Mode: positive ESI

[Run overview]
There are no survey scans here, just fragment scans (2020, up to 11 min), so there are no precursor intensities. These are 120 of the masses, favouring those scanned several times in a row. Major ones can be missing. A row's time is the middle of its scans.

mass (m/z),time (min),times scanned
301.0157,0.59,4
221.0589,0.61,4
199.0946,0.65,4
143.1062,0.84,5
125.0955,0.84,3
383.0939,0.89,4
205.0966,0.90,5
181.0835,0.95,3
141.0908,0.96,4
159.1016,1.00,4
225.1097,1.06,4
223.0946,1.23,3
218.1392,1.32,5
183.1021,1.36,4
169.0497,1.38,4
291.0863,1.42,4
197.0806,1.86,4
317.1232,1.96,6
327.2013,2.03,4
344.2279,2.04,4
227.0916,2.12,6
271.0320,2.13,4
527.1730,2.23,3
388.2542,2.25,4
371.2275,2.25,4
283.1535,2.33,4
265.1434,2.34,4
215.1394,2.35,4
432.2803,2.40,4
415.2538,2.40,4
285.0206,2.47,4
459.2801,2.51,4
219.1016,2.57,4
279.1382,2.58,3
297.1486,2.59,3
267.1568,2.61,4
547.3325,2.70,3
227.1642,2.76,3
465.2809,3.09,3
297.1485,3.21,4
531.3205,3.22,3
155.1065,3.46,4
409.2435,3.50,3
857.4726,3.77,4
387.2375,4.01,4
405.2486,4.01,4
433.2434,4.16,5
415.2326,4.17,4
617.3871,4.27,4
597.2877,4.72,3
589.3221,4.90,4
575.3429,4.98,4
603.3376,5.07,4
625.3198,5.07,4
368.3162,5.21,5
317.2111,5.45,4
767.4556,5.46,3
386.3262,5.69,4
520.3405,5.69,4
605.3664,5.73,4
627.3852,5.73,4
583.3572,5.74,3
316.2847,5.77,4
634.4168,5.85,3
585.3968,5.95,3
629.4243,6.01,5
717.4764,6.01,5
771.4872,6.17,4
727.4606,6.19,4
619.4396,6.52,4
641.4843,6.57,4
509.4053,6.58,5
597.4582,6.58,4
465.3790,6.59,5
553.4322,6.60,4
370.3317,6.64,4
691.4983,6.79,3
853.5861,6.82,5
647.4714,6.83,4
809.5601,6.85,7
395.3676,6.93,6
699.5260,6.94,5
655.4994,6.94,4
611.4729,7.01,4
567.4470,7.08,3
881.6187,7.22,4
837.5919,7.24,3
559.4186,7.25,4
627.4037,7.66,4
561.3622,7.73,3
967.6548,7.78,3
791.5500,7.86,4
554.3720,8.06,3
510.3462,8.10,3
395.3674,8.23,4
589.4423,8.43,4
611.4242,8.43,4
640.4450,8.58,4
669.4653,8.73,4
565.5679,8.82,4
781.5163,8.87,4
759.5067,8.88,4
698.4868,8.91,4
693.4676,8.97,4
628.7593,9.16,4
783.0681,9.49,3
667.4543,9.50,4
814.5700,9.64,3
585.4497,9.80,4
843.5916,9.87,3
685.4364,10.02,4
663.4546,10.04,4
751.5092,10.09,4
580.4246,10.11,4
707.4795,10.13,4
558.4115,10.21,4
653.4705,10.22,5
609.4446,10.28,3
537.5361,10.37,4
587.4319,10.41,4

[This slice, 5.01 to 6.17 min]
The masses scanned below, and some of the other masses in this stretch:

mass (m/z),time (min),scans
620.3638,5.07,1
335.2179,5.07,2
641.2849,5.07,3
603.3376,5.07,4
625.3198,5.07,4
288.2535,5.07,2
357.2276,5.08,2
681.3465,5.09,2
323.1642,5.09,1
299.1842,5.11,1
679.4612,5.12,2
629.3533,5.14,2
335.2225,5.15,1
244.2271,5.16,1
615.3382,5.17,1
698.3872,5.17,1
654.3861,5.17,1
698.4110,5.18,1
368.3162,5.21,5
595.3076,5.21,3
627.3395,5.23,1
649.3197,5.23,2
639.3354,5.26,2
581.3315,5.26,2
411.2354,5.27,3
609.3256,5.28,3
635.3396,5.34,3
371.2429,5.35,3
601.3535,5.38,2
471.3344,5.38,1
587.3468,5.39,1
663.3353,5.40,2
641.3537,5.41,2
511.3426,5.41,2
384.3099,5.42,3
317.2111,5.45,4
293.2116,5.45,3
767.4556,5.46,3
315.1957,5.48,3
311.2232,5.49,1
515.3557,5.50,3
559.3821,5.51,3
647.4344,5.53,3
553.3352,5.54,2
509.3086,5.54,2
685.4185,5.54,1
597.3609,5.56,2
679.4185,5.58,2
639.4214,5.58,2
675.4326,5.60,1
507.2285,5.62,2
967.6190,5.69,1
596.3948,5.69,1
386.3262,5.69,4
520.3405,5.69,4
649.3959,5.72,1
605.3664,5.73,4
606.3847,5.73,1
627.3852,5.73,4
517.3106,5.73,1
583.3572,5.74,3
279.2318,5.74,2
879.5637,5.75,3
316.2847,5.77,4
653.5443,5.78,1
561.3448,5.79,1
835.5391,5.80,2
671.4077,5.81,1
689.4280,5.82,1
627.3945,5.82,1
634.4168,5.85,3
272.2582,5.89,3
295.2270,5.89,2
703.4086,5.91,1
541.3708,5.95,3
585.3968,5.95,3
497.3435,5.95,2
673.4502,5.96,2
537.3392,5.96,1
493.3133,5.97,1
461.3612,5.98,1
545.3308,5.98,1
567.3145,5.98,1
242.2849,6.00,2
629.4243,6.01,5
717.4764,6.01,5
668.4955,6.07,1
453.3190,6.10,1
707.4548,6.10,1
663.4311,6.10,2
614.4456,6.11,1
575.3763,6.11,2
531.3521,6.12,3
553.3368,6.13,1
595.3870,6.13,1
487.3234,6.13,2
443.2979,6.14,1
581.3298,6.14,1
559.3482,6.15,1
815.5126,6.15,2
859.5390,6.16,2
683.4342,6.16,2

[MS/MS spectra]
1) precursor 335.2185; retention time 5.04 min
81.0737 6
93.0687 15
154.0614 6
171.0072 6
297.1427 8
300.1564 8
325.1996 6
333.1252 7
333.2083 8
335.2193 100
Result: Best ion formula, uncertain: C18H32NaO4+. This scan alone may not settle the call.

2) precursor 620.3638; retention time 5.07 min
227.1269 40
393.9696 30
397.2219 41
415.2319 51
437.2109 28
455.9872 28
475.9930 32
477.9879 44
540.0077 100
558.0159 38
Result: Ion formula C30H54NO12+; adduct and structure open. This scan alone may not settle the call. Some main peaks are unassigned, so the spectrum may be mixed.

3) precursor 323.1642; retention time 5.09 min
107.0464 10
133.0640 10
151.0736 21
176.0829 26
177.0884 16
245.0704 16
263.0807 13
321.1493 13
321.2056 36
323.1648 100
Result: Best ion formula, uncertain: C21H23O3+.

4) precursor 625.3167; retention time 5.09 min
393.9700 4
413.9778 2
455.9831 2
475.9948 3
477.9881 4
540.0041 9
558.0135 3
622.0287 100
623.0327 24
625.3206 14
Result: Best ion formula, uncertain: C30H50NaO12+. This ion alone may not settle the call. Some main peaks are unassigned, so the spectrum may be mixed.

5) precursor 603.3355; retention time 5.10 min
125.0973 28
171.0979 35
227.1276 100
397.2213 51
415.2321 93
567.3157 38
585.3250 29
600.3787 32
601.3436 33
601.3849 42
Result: Best ion formula, uncertain: C30H51O12+.
Fragment ions: 227.1276: C12H19O4+; 397.2213: C21H33O7+; 415.2321: C21H35O8+ loss of C9H16O4; 567.3157: C30H47O10+ loss of 2 H2O; 585.3250: C30H49O11+ loss of H2O

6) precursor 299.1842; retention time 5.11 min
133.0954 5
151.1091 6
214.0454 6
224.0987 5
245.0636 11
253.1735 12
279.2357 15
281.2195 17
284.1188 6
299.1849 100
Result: No confident match or formula.

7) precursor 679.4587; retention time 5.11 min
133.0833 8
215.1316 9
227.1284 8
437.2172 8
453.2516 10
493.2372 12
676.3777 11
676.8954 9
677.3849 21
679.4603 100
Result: Ion formula C33H68NaO12+; adduct and structure open. This ion alone may not settle the call.

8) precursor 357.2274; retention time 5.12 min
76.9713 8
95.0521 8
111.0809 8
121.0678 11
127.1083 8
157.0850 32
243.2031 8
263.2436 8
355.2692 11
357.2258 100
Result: Best ion formula, uncertain: C19H33O6+. This scan alone may not settle the call.

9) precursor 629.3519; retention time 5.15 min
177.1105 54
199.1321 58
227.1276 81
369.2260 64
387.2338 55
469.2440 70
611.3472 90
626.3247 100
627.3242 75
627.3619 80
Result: No annotation.

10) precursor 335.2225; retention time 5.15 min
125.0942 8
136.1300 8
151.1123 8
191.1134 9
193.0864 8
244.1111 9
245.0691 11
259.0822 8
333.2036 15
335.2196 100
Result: Ion formula C20H31O4+; adduct and structure open. This scan alone may not settle the call.

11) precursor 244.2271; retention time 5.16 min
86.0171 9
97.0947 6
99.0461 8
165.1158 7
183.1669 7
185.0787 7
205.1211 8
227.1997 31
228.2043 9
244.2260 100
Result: Tentatively N-lauroylethanolamine, CCCCCCCCCCCC(=O)NCCO or a related isomer (C14H29NO2, [M+H]+).

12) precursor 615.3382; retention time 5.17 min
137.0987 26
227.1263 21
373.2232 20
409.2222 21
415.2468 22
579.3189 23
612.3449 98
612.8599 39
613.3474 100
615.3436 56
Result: No annotation.

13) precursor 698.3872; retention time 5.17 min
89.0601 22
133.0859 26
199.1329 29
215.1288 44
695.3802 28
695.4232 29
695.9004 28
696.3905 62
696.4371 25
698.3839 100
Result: Small ions: 133.0859 C6H13O3+, 89.0601 C4H9O2+. Commonly read as 133.0859 (polyethylene glycol unit), 89.0601 (polyethylene glycol unit), though other structures fit.

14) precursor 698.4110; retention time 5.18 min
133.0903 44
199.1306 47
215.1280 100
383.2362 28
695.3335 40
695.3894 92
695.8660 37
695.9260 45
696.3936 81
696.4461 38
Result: Best ion formula, uncertain: C36H60NO12+.

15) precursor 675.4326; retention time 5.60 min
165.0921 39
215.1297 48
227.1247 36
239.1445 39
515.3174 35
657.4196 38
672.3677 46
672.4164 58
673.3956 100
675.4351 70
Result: Precursor loses H2O to 657.4196.

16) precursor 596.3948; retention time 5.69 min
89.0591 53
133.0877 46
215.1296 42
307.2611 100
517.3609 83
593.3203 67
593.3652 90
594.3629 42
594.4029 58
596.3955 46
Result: Small ions: 89.0591 C4H9O2+. Commonly read as 89.0591 (polyethylene glycol unit), though other structures fit.

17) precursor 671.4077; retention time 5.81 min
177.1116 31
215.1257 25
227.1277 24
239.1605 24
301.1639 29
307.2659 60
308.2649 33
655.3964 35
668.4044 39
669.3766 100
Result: No annotation.

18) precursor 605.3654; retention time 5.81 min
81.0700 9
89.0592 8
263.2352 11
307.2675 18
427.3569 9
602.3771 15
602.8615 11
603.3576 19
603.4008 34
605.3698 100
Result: Small ions: 89.0592 C4H9O2+, 81.0700 C6H9+. Commonly read as 89.0592 (polyethylene glycol unit), though other structures fit.

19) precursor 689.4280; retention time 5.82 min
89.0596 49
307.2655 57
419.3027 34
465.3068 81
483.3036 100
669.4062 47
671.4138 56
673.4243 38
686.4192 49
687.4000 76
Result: Best ion formula, uncertain: C39H61O10+. This scan alone may not settle the call.

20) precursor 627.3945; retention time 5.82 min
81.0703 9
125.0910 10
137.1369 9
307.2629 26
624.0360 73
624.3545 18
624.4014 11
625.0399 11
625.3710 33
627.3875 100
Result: Small ions: 81.0703 C6H9+.

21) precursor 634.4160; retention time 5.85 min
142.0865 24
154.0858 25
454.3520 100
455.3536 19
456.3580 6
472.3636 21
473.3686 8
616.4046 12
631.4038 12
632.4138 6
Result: Precursor loses H2O to 616.4046, C6H10O5 to 472.3636, C6H12O6 to 454.3520. Small ions: 142.0865 C7H12NO2+.

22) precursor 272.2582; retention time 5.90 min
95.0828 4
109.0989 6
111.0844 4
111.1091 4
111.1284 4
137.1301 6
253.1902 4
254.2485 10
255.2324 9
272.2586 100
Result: Ion formula C16H34NO2+; adduct and structure open.

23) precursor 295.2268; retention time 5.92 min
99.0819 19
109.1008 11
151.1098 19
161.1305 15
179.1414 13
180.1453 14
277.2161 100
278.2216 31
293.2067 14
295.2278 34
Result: Ion formula C18H31O3+; adduct and structure open.

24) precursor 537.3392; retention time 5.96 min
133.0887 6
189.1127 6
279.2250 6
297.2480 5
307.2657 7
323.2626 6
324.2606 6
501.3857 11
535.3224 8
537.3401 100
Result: Best ion formula, uncertain: C30H49O8+. This scan alone may not settle the call.

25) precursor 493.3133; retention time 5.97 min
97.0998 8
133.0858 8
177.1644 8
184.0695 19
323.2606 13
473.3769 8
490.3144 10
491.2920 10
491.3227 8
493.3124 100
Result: Small ions: 133.0858 C6H13O3+. Commonly read as 133.0858 (polyethylene glycol unit), though other structures fit.

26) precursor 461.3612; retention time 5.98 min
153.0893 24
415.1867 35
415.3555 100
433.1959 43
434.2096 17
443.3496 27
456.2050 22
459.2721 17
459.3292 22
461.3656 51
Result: Precursor loses H2O to 443.3496, CH2O2 to 415.3555.

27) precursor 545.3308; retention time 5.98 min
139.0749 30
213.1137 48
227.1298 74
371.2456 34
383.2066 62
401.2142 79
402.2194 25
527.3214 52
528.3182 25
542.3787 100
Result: Best ion formula, uncertain: C28H49O10+. This scan alone may not settle the call.

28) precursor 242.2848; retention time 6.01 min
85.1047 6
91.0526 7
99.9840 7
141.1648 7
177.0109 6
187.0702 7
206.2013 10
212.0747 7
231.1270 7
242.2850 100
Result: Best ion formula, uncertain: C16H36N+.

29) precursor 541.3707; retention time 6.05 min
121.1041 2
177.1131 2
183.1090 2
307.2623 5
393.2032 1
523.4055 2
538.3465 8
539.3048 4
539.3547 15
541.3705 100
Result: Unknown.

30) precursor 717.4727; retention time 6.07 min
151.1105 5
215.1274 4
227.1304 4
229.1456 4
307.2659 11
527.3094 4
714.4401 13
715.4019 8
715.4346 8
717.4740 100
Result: Unknown.

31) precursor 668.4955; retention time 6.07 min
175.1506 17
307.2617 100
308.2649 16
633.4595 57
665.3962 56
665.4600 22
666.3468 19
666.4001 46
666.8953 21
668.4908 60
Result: Precursor loses H2O + NH3 to 633.4595.

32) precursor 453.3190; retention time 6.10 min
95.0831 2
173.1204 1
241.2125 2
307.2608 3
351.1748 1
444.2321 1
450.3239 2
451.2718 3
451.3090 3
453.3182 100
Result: Best ion formula, uncertain: C24H46NaO6+. This scan alone may not settle the call.

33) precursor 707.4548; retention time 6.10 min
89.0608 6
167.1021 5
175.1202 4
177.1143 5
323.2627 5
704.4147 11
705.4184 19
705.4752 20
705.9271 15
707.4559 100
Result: Best ion formula, uncertain: C34H68NaO13+. This scan alone may not settle the call.

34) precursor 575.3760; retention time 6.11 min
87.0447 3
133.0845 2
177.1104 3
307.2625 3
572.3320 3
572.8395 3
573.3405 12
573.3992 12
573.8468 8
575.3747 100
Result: Best ion formula, uncertain: C28H56NaO10+. This scan alone may not settle the call.

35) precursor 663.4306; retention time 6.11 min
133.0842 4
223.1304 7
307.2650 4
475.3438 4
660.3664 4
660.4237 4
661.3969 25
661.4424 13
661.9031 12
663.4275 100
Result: Best ion formula, uncertain: C32H64NaO12+. This ion alone may not settle the call.

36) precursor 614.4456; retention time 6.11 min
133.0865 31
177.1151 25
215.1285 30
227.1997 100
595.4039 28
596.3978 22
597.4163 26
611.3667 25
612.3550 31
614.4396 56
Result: Small ions: 133.0865 C6H13O3+. Commonly read as 133.0865 (polyethylene glycol unit), though other structures fit.

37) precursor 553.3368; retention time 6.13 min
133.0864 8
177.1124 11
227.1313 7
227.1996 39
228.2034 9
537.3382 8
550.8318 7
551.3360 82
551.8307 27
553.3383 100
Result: Best ion formula, uncertain: C30H49O9+.

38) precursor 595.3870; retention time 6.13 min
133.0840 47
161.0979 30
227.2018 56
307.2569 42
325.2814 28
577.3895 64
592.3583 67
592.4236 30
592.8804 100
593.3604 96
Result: Best ion formula, uncertain: C33H55O9+. This scan alone may not settle the call.

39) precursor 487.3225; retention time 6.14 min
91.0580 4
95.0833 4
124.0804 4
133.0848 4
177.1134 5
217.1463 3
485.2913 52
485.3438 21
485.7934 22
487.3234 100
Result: Best ion formula, uncertain: C24H48NaO8+. This ion alone may not settle the call.

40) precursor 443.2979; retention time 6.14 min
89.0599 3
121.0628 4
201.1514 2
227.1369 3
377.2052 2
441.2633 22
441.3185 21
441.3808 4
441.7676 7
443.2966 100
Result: Small ions: 89.0599 C4H9O2+.

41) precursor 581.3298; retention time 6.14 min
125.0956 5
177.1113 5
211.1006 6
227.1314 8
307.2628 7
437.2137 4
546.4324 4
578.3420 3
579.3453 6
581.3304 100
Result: Ion formula C29H50NaO10+; adduct and structure open. This scan alone may not settle the call.

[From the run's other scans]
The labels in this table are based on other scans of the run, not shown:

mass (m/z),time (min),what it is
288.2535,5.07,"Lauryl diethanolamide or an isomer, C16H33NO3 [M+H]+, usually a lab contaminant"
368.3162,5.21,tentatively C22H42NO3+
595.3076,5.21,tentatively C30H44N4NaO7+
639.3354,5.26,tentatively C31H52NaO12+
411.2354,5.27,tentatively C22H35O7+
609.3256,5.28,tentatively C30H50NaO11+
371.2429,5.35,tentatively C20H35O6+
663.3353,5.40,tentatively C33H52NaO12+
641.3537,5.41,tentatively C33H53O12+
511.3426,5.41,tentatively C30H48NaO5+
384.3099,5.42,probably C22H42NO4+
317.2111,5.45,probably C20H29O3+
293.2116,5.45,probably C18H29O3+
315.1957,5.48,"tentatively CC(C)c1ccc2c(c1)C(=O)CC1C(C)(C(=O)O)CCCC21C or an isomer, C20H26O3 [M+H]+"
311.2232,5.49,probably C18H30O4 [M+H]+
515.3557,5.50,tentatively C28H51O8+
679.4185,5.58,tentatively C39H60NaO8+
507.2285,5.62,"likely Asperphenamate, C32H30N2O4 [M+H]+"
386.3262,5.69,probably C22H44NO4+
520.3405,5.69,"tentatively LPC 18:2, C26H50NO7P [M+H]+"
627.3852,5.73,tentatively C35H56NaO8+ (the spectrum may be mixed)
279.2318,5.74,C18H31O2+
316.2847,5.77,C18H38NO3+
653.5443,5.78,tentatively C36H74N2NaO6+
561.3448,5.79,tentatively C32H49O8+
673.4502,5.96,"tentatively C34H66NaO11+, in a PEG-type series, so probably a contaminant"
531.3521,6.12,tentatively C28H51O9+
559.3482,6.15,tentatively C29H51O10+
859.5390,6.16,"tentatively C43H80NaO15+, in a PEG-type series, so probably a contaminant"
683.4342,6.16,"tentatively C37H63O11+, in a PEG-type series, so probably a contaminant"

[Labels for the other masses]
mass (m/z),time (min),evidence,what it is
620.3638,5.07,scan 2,probably C30H54NO12+ (the spectrum may be mixed)
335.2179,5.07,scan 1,tentatively C18H32NaO4+
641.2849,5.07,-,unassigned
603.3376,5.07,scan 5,tentatively C30H51O12+
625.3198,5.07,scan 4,tentatively C30H50NaO12+ (the spectrum may be mixed)
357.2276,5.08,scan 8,tentatively C19H33O6+
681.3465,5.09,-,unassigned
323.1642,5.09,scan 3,tentatively C21H23O3+
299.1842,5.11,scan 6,unassigned
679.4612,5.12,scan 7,probably C33H68NaO12+
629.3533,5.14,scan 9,unassigned
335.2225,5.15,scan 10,probably C20H31O4+
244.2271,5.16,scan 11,"tentatively N-lauroylethanolamine or an isomer, C14H29NO2 [M+H]+"
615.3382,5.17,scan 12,unassigned
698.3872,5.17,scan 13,unassigned
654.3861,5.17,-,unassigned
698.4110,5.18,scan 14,tentatively C36H60NO12+
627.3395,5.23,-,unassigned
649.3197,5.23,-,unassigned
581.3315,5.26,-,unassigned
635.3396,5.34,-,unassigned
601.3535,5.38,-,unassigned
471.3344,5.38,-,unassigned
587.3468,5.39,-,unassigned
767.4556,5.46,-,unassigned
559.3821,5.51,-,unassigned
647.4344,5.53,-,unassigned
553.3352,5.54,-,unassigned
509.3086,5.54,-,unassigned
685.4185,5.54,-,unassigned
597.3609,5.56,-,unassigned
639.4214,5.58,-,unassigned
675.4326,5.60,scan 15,unassigned
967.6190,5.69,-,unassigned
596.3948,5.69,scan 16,unassigned
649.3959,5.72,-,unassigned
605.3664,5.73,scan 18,unassigned
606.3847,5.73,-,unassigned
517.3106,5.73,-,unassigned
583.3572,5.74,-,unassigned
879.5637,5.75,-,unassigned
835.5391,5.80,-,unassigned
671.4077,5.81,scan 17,unassigned
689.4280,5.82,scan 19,tentatively C39H61O10+
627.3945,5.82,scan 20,unassigned
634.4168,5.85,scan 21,unassigned
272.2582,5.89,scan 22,probably C16H34NO2+
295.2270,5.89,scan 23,probably C18H31O3+
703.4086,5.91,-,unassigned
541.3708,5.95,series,"likely a PEG-type polymer or detergent, one of a series with steps of C2H4O"
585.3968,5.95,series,"likely a PEG-type polymer or detergent, one of a series with steps of C2H4O"
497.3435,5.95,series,"likely a PEG-type polymer or detergent, one of a series with steps of C2H4O"
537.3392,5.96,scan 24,tentatively C30H49O8+
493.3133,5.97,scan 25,unassigned
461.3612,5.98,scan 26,unassigned
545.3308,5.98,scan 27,tentatively C28H49O10+
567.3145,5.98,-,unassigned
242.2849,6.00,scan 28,tentatively C16H36N+
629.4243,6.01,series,"likely a PEG-type polymer or detergent, one of a series with steps of C2H4O"
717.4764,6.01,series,"likely a PEG-type polymer or detergent, one of a series with steps of C2H4O"
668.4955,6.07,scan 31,unassigned
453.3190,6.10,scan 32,"tentatively C24H46NaO6+, in a PEG-type series, so probably a contaminant"
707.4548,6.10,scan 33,tentatively C34H68NaO13+
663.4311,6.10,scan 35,tentatively C32H64NaO12+
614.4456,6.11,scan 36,unassigned
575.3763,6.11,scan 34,tentatively C28H56NaO10+
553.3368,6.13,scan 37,tentatively C30H49O9+
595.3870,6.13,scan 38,tentatively C33H55O9+
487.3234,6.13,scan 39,tentatively C24H48NaO8+
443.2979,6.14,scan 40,unassigned
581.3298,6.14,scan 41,probably C29H50NaO10+
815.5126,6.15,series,"likely a PEG-type polymer or detergent, one of a series with steps of C2H4O"